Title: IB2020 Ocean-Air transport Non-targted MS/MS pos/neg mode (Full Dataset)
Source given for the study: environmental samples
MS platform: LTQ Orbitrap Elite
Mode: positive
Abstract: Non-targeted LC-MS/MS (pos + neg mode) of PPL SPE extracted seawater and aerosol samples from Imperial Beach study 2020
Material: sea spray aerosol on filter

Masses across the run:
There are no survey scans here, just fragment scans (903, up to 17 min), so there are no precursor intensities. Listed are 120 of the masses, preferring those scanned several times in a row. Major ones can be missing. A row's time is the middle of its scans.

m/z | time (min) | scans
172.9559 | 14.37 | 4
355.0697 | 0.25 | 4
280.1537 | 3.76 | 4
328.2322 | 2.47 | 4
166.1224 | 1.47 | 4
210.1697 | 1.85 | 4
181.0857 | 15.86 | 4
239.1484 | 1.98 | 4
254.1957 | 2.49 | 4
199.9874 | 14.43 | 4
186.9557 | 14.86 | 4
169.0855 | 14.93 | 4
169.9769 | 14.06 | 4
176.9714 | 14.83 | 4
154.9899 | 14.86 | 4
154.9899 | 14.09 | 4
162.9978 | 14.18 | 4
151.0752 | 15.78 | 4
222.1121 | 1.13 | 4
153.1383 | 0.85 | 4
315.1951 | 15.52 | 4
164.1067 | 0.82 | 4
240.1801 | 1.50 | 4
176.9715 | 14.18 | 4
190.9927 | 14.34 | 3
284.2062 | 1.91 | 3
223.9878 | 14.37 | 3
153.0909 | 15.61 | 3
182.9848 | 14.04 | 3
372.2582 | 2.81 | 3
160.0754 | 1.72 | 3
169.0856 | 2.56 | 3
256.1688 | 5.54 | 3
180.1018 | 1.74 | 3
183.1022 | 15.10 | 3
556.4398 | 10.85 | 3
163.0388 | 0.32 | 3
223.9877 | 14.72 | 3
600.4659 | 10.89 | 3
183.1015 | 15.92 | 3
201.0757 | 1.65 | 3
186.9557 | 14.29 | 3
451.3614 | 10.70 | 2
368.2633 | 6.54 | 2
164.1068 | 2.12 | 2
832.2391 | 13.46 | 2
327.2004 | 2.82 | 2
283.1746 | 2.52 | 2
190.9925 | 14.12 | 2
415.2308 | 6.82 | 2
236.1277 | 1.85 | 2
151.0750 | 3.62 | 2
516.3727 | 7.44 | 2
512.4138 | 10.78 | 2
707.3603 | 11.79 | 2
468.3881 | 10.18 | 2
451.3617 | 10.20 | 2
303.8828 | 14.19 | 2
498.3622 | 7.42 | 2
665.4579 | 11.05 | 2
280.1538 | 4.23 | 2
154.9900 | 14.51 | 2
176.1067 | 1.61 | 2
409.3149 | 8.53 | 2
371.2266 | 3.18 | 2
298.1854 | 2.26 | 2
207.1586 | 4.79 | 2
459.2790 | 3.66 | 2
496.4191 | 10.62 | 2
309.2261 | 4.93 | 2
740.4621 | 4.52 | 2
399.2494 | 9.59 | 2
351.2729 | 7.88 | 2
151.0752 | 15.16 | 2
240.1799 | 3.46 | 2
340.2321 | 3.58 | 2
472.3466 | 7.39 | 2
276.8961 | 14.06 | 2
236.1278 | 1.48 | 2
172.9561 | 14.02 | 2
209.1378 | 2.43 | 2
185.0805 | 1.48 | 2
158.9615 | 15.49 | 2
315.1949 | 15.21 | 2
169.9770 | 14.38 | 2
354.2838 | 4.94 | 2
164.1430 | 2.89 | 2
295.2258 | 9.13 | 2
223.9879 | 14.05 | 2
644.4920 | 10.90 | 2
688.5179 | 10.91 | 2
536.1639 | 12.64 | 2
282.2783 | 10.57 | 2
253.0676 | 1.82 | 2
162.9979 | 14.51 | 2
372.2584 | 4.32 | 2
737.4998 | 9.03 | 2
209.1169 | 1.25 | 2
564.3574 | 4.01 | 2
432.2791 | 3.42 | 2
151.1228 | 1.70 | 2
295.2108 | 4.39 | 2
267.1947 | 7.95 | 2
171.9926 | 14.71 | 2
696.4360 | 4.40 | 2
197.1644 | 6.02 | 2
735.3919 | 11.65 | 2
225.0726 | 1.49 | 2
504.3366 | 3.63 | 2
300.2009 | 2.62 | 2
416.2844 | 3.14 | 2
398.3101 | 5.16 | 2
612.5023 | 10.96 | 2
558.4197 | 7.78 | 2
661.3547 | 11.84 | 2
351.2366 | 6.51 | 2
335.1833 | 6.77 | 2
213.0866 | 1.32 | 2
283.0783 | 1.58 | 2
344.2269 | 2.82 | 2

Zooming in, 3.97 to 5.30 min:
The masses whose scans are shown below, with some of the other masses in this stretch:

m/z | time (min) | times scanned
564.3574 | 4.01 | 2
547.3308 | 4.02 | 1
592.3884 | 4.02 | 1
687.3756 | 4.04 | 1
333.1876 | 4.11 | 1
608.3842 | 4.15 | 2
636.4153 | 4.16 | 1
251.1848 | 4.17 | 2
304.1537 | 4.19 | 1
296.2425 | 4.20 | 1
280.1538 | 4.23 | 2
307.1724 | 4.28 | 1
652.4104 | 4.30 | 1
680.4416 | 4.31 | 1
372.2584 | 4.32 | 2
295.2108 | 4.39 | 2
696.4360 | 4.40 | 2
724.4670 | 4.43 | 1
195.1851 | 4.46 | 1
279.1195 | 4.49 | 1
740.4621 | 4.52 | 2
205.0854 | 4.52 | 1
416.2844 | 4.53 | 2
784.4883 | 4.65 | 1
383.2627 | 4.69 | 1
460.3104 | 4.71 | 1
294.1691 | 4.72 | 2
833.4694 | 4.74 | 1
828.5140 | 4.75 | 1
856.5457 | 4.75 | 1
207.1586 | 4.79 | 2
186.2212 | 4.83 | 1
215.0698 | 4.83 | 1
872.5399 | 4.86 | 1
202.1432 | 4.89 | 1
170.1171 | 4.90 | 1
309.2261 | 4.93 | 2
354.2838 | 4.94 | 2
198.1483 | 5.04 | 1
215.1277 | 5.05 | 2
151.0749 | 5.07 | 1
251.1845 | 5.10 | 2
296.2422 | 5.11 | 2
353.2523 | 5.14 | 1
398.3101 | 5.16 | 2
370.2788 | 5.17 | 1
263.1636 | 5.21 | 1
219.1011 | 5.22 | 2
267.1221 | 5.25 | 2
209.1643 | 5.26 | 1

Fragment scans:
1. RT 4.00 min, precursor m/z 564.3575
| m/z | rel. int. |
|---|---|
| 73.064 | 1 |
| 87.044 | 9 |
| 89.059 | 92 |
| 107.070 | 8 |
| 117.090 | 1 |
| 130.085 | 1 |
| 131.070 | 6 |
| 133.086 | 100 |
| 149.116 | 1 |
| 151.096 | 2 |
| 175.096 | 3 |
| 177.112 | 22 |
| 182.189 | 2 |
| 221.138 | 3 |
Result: Level 3: C24H50O13 | [M+NH4]+ | dodecaethylene glycol or isomer | OCCOCCOCCOCCOCCOCCOCCOCCOCCOCCOCCOCCO. (Organooxygen compounds).
Peak assignments:
  221.138 = C10H21O5+
  177.112 = C8H17O4+
  175.096 = C8H15O4+
  133.086 = C6H13O3+
  131.070 = C6H11O3+
  117.090 = C6H13O2+
  89.059 = C4H9O2+
  87.044 = C4H7O2+
  73.064 = C4H9O+

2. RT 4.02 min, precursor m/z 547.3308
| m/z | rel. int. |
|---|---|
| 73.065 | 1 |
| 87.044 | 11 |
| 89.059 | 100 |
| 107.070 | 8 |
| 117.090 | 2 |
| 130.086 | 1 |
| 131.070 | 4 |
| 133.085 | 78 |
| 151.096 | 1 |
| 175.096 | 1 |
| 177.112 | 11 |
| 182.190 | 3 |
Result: Comes out with scan 1, and together they fit one molecule, C24H50O13, as [M+NH4]+ there and [M+H]+ here. [M+H]+ of C24H50O13, probably dodecaethylene glycol, OCCOCCOCCOCCOCCOCCOCCOCCOCCOCCOCCOCCO. (p = 0.84). Likely class: Organooxygen compounds.
Peak assignments:
  177.112 = C8H17O4+
  133.085 = C6H13O3+
  131.070 = C6H11O3+
  107.070 = C4H11O3+
  89.059 = C4H9O2+
  87.044 = C4H7O2+
Chance of each structure for C24H50O13 [M+H]+:
  dodecaethylene glycol, OCCOCCOCCOCCOCCOCCOCCOCCOCCOCCOCCOCCO: 0.84
  something else: 0.16

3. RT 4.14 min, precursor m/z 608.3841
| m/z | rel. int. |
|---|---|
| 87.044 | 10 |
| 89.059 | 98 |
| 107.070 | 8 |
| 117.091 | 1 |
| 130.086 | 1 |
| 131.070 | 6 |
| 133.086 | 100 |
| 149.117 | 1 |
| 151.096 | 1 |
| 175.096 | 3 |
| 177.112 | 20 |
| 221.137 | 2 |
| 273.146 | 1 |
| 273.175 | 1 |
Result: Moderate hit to HO-PEG13-OH, C(COCCOCCOCCOCCOCCOCCOCCO)OCCOCCOCCOCCOCCO; C26H54O14 as [M+NH4]+. The formula is firmer than the structure.
Peak assignments:
  221.137 = C10H21O5+
  177.112 = C8H17O4+
  133.086 = C6H13O3+
  117.091 = C6H13O2+
  89.059 = C4H9O2+
  87.044 = C4H7O2+

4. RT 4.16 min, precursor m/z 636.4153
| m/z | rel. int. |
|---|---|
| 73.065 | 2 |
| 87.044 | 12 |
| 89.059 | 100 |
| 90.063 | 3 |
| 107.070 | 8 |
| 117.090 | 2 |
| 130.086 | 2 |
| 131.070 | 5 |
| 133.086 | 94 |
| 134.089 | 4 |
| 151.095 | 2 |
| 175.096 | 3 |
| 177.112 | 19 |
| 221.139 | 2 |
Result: Likely formula C28H58O14 ([M+NH4]+, ion C28H62NO14+). (p = 0.94).
Peak assignments:
  177.112 = C8H17O4+
  133.086 = C6H13O3+
  131.070 = C6H11O3+
  107.070 = C4H11O3+
  89.059 = C4H9O2+
  87.044 = C4H7O2+
Chance of each structure for C28H58O14 [M+NH4]+:
  CCOCCOCCOCCOCCOCCOCCOCCOCCOCCOCCOCCOCCOCCO: 0.19
  OCCOCCOCCOCCOCCOCCOCCCCOCCOCCOCCOCCOCCOCCO (in silico): 0.13
  something else: 0.68

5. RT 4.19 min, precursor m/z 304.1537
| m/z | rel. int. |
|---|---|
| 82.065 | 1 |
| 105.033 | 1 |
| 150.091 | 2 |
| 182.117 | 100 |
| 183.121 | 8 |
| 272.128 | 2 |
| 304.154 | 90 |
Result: Putatively Cocaine (C17H21NO4, [M+H]+): COC(=O)C1C(OC(=O)c2ccccc2)CC2CCC1N2C.
Peak assignments:
  304.154 = C17H22NO4+ (precursor)
  272.128 = C16H18NO3+ (CH4O lost)
  182.117 = C10H16NO2+
  150.091 = C9H12NO+
  105.033 = C7H5O+ benzoyl
  82.065 = C5H8N+

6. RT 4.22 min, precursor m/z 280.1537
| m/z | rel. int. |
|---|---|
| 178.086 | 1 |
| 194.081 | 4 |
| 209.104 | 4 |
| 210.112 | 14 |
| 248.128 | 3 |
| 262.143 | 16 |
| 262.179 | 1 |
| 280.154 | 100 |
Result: Ion formula C15H22NO4+; adduct and structure open. (p = 0.99).
Peak assignments:
  280.154 = C15H22NO4+ (precursor)
  262.143 = C15H20NO3+ (H2O lost)
  248.128 = C14H18NO3+ (CH4O lost)
  210.112 = C11H16NO3+ (C4H6O lost)
  209.104 = C11H15NO3+•
  194.081 = C10H12NO3+ (C5H10O lost)
  178.086 = C10H12NO2+

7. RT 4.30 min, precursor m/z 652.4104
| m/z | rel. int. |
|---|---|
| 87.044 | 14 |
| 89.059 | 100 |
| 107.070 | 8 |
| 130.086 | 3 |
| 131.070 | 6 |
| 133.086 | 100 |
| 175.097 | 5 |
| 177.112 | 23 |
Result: Formula C28H58O15, ion [M+NH4]+. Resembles HO-PEG14-OH (C(COCCOCCOCCOCCOCCOCCO)OCCOCCOCCOCCOCCOCCOCCO) but not peak for peak; possibly an isomer.
Peak assignments:
  177.112 = C8H17O4+
  175.097 = C8H15O4+
  133.086 = C6H13O3+
  131.070 = C6H11O3+
  89.059 = C4H9O2+
  87.044 = C4H7O2+

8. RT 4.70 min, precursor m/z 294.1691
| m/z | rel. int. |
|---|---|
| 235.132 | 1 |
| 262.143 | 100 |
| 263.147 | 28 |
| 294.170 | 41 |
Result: Ion formula C16H24NO4+; adduct and structure open. (p = 1.00).
Peak assignments:
  294.170 = C16H24NO4+ (precursor)
  262.143 = C15H20NO3+ (CH4O lost)

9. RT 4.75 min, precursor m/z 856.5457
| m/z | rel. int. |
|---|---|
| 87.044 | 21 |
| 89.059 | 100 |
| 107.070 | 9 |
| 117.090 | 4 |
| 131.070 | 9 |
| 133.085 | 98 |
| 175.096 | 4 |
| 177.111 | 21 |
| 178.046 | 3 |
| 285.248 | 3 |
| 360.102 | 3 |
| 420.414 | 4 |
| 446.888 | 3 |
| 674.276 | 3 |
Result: Best ion formula, uncertain: C38H82NO19+. (p = 0.66). Likely class: Organooxygen compounds.
Peak assignments:
  177.111 = C8H17O4+
  133.085 = C6H13O3+
  131.070 = C6H11O3+
  117.090 = C6H13O2+
  107.070 = C4H11O3+
  89.059 = C4H9O2+
  87.044 = C4H7O2+
Chance of each structure for C38H78O19 [M+NH4]+:
  CCC(CO)(COCCOCCOCCOCCOCCOCCOCCOCCO)COCCOCCOCCOCCOCCOCCOCCOCCO (in silico): 0.08
  OCCOCCOCCOCCOCCOCCOCCOCCOCCCCOCCOCCOCCOCCOCCOCCOCCOCCOCCO: 0.04
  something else: 0.88

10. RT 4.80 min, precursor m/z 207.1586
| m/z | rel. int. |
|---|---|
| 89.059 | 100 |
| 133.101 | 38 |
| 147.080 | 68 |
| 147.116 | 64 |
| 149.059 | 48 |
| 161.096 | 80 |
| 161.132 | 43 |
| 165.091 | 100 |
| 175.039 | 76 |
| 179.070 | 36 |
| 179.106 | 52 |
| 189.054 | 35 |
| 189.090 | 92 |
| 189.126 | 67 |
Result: Likely formula C10H22O4 ([M+H]+, ion C10H23O4+).

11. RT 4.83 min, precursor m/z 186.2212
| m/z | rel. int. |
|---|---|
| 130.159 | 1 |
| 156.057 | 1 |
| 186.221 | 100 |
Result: Ion formula C12H28N+; adduct and structure open. A better scan would help confirm this. (p = 0.91).
Peak assignments:
  186.221 = C12H28N+ (precursor)
  130.159 = C8H20N+ (C4H8 lost)

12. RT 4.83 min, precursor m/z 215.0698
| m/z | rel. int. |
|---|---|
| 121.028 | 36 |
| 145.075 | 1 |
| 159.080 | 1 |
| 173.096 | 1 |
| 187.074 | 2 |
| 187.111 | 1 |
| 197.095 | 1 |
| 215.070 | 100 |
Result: Ion formula C13H11O3+; adduct and structure open. (p = 1.00).
Peak assignments:
  215.070 = C13H11O3+ (precursor)
  187.074 = C12H11O2+ (CO lost)
  121.028 = C7H5O2+ (C6H6O lost)

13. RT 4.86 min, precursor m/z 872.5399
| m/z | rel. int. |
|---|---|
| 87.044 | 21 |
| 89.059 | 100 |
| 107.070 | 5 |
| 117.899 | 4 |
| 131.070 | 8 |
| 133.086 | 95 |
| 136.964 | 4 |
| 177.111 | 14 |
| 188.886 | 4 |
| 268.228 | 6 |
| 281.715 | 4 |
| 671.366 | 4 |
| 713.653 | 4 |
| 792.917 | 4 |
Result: [M+NH4]+ of C38H78O20, probably OCCOCCOCCOCCOCCOCCOCCOCCOCCOCCOCCOCCOCCOCCOCCOCCOCCOCCOCCO. (p = 0.72). Likely class: Organooxygen compounds.
Peak assignments:
  177.111 = C8H17O4+
  133.086 = C6H13O3+
  131.070 = C6H11O3+
  107.070 = C4H11O3+
  89.059 = C4H9O2+
  87.044 = C4H7O2+
Chance of each structure for C38H78O20 [M+NH4]+:
  OCCOCCOCCOCCOCCOCCOCCOCCOCCOCCOCCOCCOCCOCCOCCOCCOCCOCCOCCO: 0.72
  something else: 0.28

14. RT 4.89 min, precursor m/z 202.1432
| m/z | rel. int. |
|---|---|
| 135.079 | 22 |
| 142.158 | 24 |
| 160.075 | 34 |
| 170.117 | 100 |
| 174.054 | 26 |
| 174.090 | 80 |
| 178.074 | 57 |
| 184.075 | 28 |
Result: Best ion formula, uncertain: C10H20NO3+.

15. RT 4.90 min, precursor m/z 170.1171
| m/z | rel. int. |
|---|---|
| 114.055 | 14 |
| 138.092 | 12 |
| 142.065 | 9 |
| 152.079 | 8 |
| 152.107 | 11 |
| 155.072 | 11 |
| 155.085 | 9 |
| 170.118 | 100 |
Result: Likely formula C9H15NO2 ([M+H]+, ion C9H16NO2+).

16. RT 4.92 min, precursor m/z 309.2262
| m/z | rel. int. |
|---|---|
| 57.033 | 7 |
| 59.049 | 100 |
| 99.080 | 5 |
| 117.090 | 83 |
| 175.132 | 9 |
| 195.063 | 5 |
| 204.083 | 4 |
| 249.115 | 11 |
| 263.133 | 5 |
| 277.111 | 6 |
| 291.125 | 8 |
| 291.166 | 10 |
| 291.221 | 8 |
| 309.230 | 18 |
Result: Likely formula C15H32O6 ([M+H]+, ion C15H33O6+). (p = 0.97). Likely class: Organooxygen compounds.
Peak assignments:
  309.230 = C15H33O6+ (precursor)
  175.132 = C9H19O3+
  117.090 = C6H13O2+
  99.080 = C6H11O+
  59.049 = C3H7O+
  57.033 = C3H5O+

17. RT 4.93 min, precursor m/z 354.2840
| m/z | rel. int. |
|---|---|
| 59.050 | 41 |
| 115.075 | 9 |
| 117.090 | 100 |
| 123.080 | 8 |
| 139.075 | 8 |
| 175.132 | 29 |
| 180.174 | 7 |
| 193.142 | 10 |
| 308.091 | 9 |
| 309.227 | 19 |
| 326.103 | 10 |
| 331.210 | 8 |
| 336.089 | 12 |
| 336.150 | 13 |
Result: Best ion formula, uncertain: C17H40NO6+. (p = 0.61).
Peak assignments:
  309.227 = C15H33O6+ (C2H7N lost)
  193.142 = C9H21O4+
  180.174 = C12H22N+
  175.132 = C9H19O3+
  139.075 = C8H11O2+
  123.080 = C8H11O+
  117.090 = C6H13O2+
  115.075 = C6H11O2+
  59.050 = C3H7O+

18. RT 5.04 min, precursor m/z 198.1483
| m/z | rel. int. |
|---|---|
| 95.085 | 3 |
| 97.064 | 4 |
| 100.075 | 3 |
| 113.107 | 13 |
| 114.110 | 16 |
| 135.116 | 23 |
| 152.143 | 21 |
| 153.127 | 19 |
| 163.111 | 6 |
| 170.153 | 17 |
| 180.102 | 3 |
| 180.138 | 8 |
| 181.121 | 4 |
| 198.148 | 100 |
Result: Ion formula C11H20NO2+; adduct and structure open. (p = 1.00).
Peak assignments:
  198.148 = C11H20NO2+ (precursor)
  181.121 = C11H17O2+ (NH3 lost)
  180.138 = C11H18NO+ (H2O lost)
  170.153 = C10H20NO+ (CO lost)
  163.111 = C11H15O+ (H2O + NH3 lost)
  153.127 = C10H17O+ (CH3NO lost)
  152.143 = C10H18N+ (CH2O2 lost)
  135.116 = C10H15+ (CH5NO2 lost)
  100.075 = C5H10NO+ (C6H10O lost)
  97.064 = C6H9O+
  95.085 = C7H11+
Chance of each structure for C11H19NO2 [M+H]+:
  azacyclododecane-2,12-dione, O=C1CCCCCCCCCC(=O)N1: 0.11
  something else: 0.89

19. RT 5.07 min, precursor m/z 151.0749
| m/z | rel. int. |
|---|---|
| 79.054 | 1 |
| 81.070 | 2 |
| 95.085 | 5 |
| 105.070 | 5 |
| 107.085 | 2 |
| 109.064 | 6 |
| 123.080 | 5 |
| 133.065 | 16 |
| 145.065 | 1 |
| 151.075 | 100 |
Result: Ion formula C9H11O2+; adduct and structure open. (p = 1.00).
Peak assignments:
  151.075 = C9H11O2+ (precursor)
  133.065 = C9H9O+ (H2O lost)
  123.080 = C8H11O+ (CO lost)
  109.064 = C7H9O+ (C2H2O lost)
  107.085 = C8H11+ (CO2 lost)
  105.070 = C8H9+ (CH2O2 lost)
  95.085 = C7H11+ (C2O2 lost)
  81.070 = C6H9+ (C3H2O2 lost)
  79.054 = C6H7+ (C3H4O2 lost)

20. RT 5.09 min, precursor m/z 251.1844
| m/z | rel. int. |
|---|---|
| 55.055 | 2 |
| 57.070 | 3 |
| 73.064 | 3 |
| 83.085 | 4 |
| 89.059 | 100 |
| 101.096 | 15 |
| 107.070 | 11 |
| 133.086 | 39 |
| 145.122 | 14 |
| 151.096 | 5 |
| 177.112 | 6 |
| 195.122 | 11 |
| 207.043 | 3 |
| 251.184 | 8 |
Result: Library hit: Tetraethyleneglycol monobutyl ether; C12H26O5; [M+H]+; CCCCOCCOCCOCCOCCO.
Peak assignments:
  251.184 = C12H27O5+ (precursor)
  195.122 = C8H19O5+ (C4H8 lost)
  177.112 = C8H17O4+ (C4H10O lost)
  151.096 = C6H15O4+
  145.122 = C8H17O2+
  133.086 = C6H13O3+
  107.070 = C4H11O3+
  101.096 = C6H13O+
  89.059 = C4H9O2+
  83.085 = C6H11+
  73.064 = C4H9O+
  57.070 = C4H9+
  55.055 = C4H7+

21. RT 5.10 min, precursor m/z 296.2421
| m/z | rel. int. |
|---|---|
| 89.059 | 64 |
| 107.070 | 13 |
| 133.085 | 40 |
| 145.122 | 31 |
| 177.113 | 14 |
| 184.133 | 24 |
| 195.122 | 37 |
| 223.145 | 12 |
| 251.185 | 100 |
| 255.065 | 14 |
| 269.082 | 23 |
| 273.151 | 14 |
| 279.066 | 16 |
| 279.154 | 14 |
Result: Best ion formula, uncertain: C14H34NO5+. (p = 0.57).
Peak assignments:
  251.185 = C12H27O5+ (C2H7N lost)
  195.122 = C8H19O5+
  145.122 = C8H17O2+
  133.085 = C6H13O3+
  107.070 = C4H11O3+
  89.059 = C4H9O2+

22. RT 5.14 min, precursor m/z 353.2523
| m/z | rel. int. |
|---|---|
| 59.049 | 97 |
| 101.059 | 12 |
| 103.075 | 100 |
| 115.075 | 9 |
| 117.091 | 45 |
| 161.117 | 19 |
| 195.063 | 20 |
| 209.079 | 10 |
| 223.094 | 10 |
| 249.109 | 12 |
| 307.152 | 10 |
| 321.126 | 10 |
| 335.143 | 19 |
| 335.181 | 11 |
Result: Likely formula C17H36O7 ([M+H]+, ion C17H37O7+). (p = 0.94).
Peak assignments:
  161.117 = C8H17O3+
  117.091 = C6H13O2+
  115.075 = C6H11O2+
  103.075 = C5H11O2+
  101.059 = C5H9O2+
  59.049 = C3H7O+
Chance of each structure for C17H36O7 [M+H]+:
  CC(O)COC(C)COC(C)COC(C)COC(C)COC(C)O: 0.09
  CC(O)COC(C)COC(C)COC(C)COC(C)COCCO (in silico): 0.03
  something else: 0.88

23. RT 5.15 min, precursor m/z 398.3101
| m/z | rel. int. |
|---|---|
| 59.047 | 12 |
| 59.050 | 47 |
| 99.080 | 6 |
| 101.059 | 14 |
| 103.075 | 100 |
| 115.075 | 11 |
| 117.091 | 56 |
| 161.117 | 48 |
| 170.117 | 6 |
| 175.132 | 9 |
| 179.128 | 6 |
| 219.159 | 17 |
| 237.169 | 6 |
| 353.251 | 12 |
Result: Likely formula C19H40O7 ([M+NH4]+, ion C19H44NO7+). (p = 0.81).
Peak assignments:
  353.251 = C17H37O7+ (C2H7N lost)
  237.169 = C11H25O5+
  175.132 = C9H19O3+
  170.117 = C9H16NO2+
  161.117 = C8H17O3+
  117.091 = C6H13O2+
  115.075 = C6H11O2+
  103.075 = C5H11O2+
  101.059 = C5H9O2+
  99.080 = C6H11O+
  59.050 = C3H7O+

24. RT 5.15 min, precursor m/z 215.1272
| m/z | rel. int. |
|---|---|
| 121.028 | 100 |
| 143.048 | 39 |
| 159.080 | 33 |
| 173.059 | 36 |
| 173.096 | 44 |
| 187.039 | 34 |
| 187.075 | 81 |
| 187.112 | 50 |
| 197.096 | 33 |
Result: Best ion formula, uncertain: C11H19O4+. This ion alone may not settle the call.

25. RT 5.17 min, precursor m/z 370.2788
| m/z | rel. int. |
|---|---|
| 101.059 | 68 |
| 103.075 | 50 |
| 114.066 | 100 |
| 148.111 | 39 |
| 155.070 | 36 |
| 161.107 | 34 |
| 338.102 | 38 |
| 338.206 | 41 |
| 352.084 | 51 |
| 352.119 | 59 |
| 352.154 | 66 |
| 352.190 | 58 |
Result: Best ion formula, uncertain: C17H40NO7+. This ion alone may not settle the call.

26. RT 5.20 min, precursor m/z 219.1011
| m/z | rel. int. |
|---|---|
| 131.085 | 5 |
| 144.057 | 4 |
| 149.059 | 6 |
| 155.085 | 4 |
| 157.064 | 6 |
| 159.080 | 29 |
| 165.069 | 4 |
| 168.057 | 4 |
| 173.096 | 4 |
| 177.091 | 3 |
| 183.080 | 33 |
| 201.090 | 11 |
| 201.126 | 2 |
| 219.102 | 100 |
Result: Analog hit: 8-hydroxy-3-(4-oxopentyl)-3,4-dihydroisochromen-1-one | CC(=O)CCCC1Cc2cccc(O)c2C(=O)O1 | [M+H-H2O]+ | delta -12.0000 | -C. Ion formula C13H15O3+. The scaffold is a hypothesis.
Peak assignments:
  219.102 = C13H15O3+ (precursor)
  201.090 = C13H13O2+ (H2O lost)
  183.080 = C13H11O+ (2 H2O lost)
  177.091 = C11H13O2+ (C2H2O lost)
  173.096 = C12H13O+ (CH2O2 lost)
  165.069 = C13H9+ (3 H2O lost)
  159.080 = C11H11O+ (C2H4O2 lost)
  157.064 = C11H9O+ (C2H6O2 lost)
  155.085 = C12H11+ (CH2O2 + H2O lost)
  149.059 = C9H9O2+ (C4H6O lost)
  144.057 = C10H8O+•
  131.085 = C10H11+ (C3H4O3 lost)

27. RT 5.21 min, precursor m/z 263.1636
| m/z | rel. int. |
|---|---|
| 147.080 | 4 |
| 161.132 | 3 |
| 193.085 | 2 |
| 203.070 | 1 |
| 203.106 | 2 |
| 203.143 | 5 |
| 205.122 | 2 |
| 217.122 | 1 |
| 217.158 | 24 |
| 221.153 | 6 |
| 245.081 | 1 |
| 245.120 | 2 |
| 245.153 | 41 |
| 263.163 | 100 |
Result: Ion formula C16H23O3+; adduct and structure open. (p = 1.00).
Peak assignments:
  263.163 = C16H23O3+ (precursor)
  245.153 = C16H21O2+ (H2O lost)
  221.153 = C14H21O2+ (C2H2O lost)
  217.158 = C15H21O+ (CH2O2 lost)
  205.122 = C13H17O2+ (C3H6O lost)
  203.143 = C14H19O+ (C2H4O2 lost)
  193.085 = C11H13O3+ (C5H10 lost)
  161.132 = C12H17+
  147.080 = C10H11O+

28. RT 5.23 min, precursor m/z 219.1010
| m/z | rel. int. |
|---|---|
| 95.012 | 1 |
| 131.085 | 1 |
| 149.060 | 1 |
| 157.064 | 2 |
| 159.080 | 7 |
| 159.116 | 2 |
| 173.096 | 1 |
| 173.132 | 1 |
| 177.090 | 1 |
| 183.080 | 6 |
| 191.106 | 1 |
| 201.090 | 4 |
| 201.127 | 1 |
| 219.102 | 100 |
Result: Likely formula C13H14O3 ([M+H]+, ion C13H15O3+). (p = 0.85).
Peak assignments:
  219.102 = C13H15O3+ (precursor)
  201.090 = C13H13O2+ (H2O lost)
  191.106 = C12H15O2+ (CO lost)
  183.080 = C13H11O+ (2 H2O lost)
  177.090 = C11H13O2+ (C2H2O lost)
  173.096 = C12H13O+ (CH2O2 lost)
  159.080 = C11H11O+ (C2H4O2 lost)
  157.064 = C11H9O+ (C2H6O2 lost)
  149.060 = C9H9O2+ (C4H6O lost)
  131.085 = C10H11+ (C3H4O3 lost)
  95.012 = C5H3O2+
Chance of each structure for C13H14O3 [M+H]+:
  Bitalin a, C=C(CO)C1Cc2cc(C(C)=O)ccc2O1: 0.14
  something else: 0.86

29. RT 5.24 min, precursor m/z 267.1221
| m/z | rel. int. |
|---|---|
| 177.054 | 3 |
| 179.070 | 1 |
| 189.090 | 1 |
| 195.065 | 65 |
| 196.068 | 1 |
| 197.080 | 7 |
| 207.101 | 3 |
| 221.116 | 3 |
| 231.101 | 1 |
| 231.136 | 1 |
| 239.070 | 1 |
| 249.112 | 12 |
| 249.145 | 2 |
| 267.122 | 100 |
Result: Ion formula C14H19O5+; adduct and structure open. (p = 1.00).
Peak assignments:
  267.122 = C14H19O5+ (precursor)
  249.112 = C14H17O4+ (H2O lost)
  197.080 = C10H13O4+ (C4H6O lost)
  195.065 = C10H11O4+ (C4H8O lost)
  177.054 = C10H9O3+ (C4H10O2 lost)

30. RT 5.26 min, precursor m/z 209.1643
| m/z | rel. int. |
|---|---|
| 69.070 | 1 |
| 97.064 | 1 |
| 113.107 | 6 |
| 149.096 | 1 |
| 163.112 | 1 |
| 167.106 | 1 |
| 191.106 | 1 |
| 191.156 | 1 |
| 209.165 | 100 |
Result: Best ion formula, uncertain: C12H21N2O+. (p = 0.77).
Peak assignments:
  209.165 = C12H21N2O+ (precursor)
  163.112 = C11H15O+ (CH6N2 lost)
  149.096 = C10H13O+ (C2H8N2 lost)
  113.107 = C6H13N2+ (C6H8O lost)
  97.064 = C6H9O+
  69.070 = C5H9+

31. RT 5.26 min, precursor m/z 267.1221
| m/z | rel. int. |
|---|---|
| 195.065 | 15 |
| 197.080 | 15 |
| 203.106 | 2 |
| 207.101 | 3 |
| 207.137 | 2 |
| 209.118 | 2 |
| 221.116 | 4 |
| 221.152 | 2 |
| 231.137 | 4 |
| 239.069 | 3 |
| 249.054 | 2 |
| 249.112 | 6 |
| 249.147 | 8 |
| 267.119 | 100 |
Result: Mass differences fit H2O to 249.112, CH2O2 to 221.116, C2H4O2 to 207.101, CH2O2 + H2O to 203.106.

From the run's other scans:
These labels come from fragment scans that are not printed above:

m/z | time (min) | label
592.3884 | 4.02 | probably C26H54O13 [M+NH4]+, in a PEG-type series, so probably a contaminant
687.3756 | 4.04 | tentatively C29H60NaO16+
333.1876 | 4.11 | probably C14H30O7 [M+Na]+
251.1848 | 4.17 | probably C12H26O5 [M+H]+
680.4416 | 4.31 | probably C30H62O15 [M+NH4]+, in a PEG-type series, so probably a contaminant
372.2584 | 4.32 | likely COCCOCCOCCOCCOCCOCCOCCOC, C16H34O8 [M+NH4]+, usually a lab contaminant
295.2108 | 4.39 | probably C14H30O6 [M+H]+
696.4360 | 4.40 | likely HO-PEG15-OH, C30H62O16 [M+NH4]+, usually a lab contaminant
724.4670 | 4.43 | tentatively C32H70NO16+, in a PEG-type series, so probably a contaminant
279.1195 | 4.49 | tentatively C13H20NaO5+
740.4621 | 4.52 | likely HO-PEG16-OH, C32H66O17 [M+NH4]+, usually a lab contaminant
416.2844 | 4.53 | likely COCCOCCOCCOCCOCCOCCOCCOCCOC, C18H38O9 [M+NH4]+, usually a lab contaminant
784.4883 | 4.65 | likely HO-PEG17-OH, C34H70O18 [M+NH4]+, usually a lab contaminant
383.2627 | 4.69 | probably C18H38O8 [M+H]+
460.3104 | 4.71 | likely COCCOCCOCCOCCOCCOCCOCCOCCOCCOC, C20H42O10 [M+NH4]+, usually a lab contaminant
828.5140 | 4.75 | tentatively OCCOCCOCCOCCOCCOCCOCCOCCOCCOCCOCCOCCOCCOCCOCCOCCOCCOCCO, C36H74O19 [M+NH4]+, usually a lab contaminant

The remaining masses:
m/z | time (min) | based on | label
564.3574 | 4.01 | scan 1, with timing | probably [M+NH4]+ of the molecule that gives 547.3308 (likely dodecaethylene glycol), usually a lab contaminant
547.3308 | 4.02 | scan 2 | likely dodecaethylene glycol, C24H50O13 [M+H]+, usually a lab contaminant
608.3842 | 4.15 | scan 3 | tentatively HO-PEG13-OH or an isomer, C26H54O14 [M+NH4]+, usually a lab contaminant
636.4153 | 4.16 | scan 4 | probably C28H58O14 [M+NH4]+, in a PEG-type series, so probably a contaminant
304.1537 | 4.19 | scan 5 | putatively Cocaine, C17H21NO4 [M+H]+
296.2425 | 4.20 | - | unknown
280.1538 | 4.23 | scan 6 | C15H22NO4+
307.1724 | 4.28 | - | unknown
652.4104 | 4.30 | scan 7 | tentatively HO-PEG14-OH or an isomer, C28H58O15 [M+NH4]+, usually a lab contaminant
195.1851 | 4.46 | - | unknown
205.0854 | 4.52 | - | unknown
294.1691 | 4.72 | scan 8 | C16H24NO4+
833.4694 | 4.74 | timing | probably [M+Na]+ of the molecule that gives 828.5140 (C36H74O19), usually a lab contaminant
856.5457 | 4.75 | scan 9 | tentatively C38H82NO19+
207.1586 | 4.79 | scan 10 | probably C10H22O4 [M+H]+
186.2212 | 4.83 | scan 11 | probably C12H28N+
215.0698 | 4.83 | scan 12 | C13H11O3+
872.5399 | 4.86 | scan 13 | likely OCCOCCOCCOCCOCCOCCOCCOCCOCCOCCOCCOCCOCCOCCOCCOCCOCCOCCOCCO, C38H78O20 [M+NH4]+, usually a lab contaminant
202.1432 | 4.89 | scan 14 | tentatively C10H20NO3+
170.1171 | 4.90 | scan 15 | probably C9H15NO2 [M+H]+
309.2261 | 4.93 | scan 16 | probably C15H32O6 [M+H]+
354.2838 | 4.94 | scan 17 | tentatively C17H40NO6+
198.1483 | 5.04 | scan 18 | C11H20NO2+
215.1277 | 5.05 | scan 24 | tentatively C11H19O4+
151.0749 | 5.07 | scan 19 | C9H11O2+
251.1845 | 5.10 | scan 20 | putatively Tetraethyleneglycol monobutyl ether, C12H26O5 [M+H]+, usually a lab contaminant
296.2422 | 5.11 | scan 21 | tentatively C14H34NO5+
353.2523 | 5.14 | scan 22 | probably C17H36O7 [M+H]+
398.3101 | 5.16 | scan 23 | probably C19H40O7 [M+NH4]+
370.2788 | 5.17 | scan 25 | tentatively C17H40NO7+
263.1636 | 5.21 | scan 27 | C16H23O3+
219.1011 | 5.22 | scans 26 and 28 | probably C13H14O3 [M+H]+
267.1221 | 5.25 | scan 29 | C14H19O5+
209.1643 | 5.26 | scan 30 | tentatively C12H21N2O+

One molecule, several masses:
- At 4.02 min, 2 masses probably come from one molecule, likely dodecaethylene glycol (C24H50O13), usually a lab contaminant: 547.3308 [M+H]+ and 564.3574 [M+NH4]+.
- At 4.75 min, 2 masses probably come from one molecule, tentatively OCCOCCOCCOCCOCCOCCOCCOCCOCCOCCOCCOCCOCCOCCOCCOCCOCCOCCO (C36H74O19), usually a lab contaminant: 828.5140 [M+NH4]+ and 833.4694 [M+Na]+.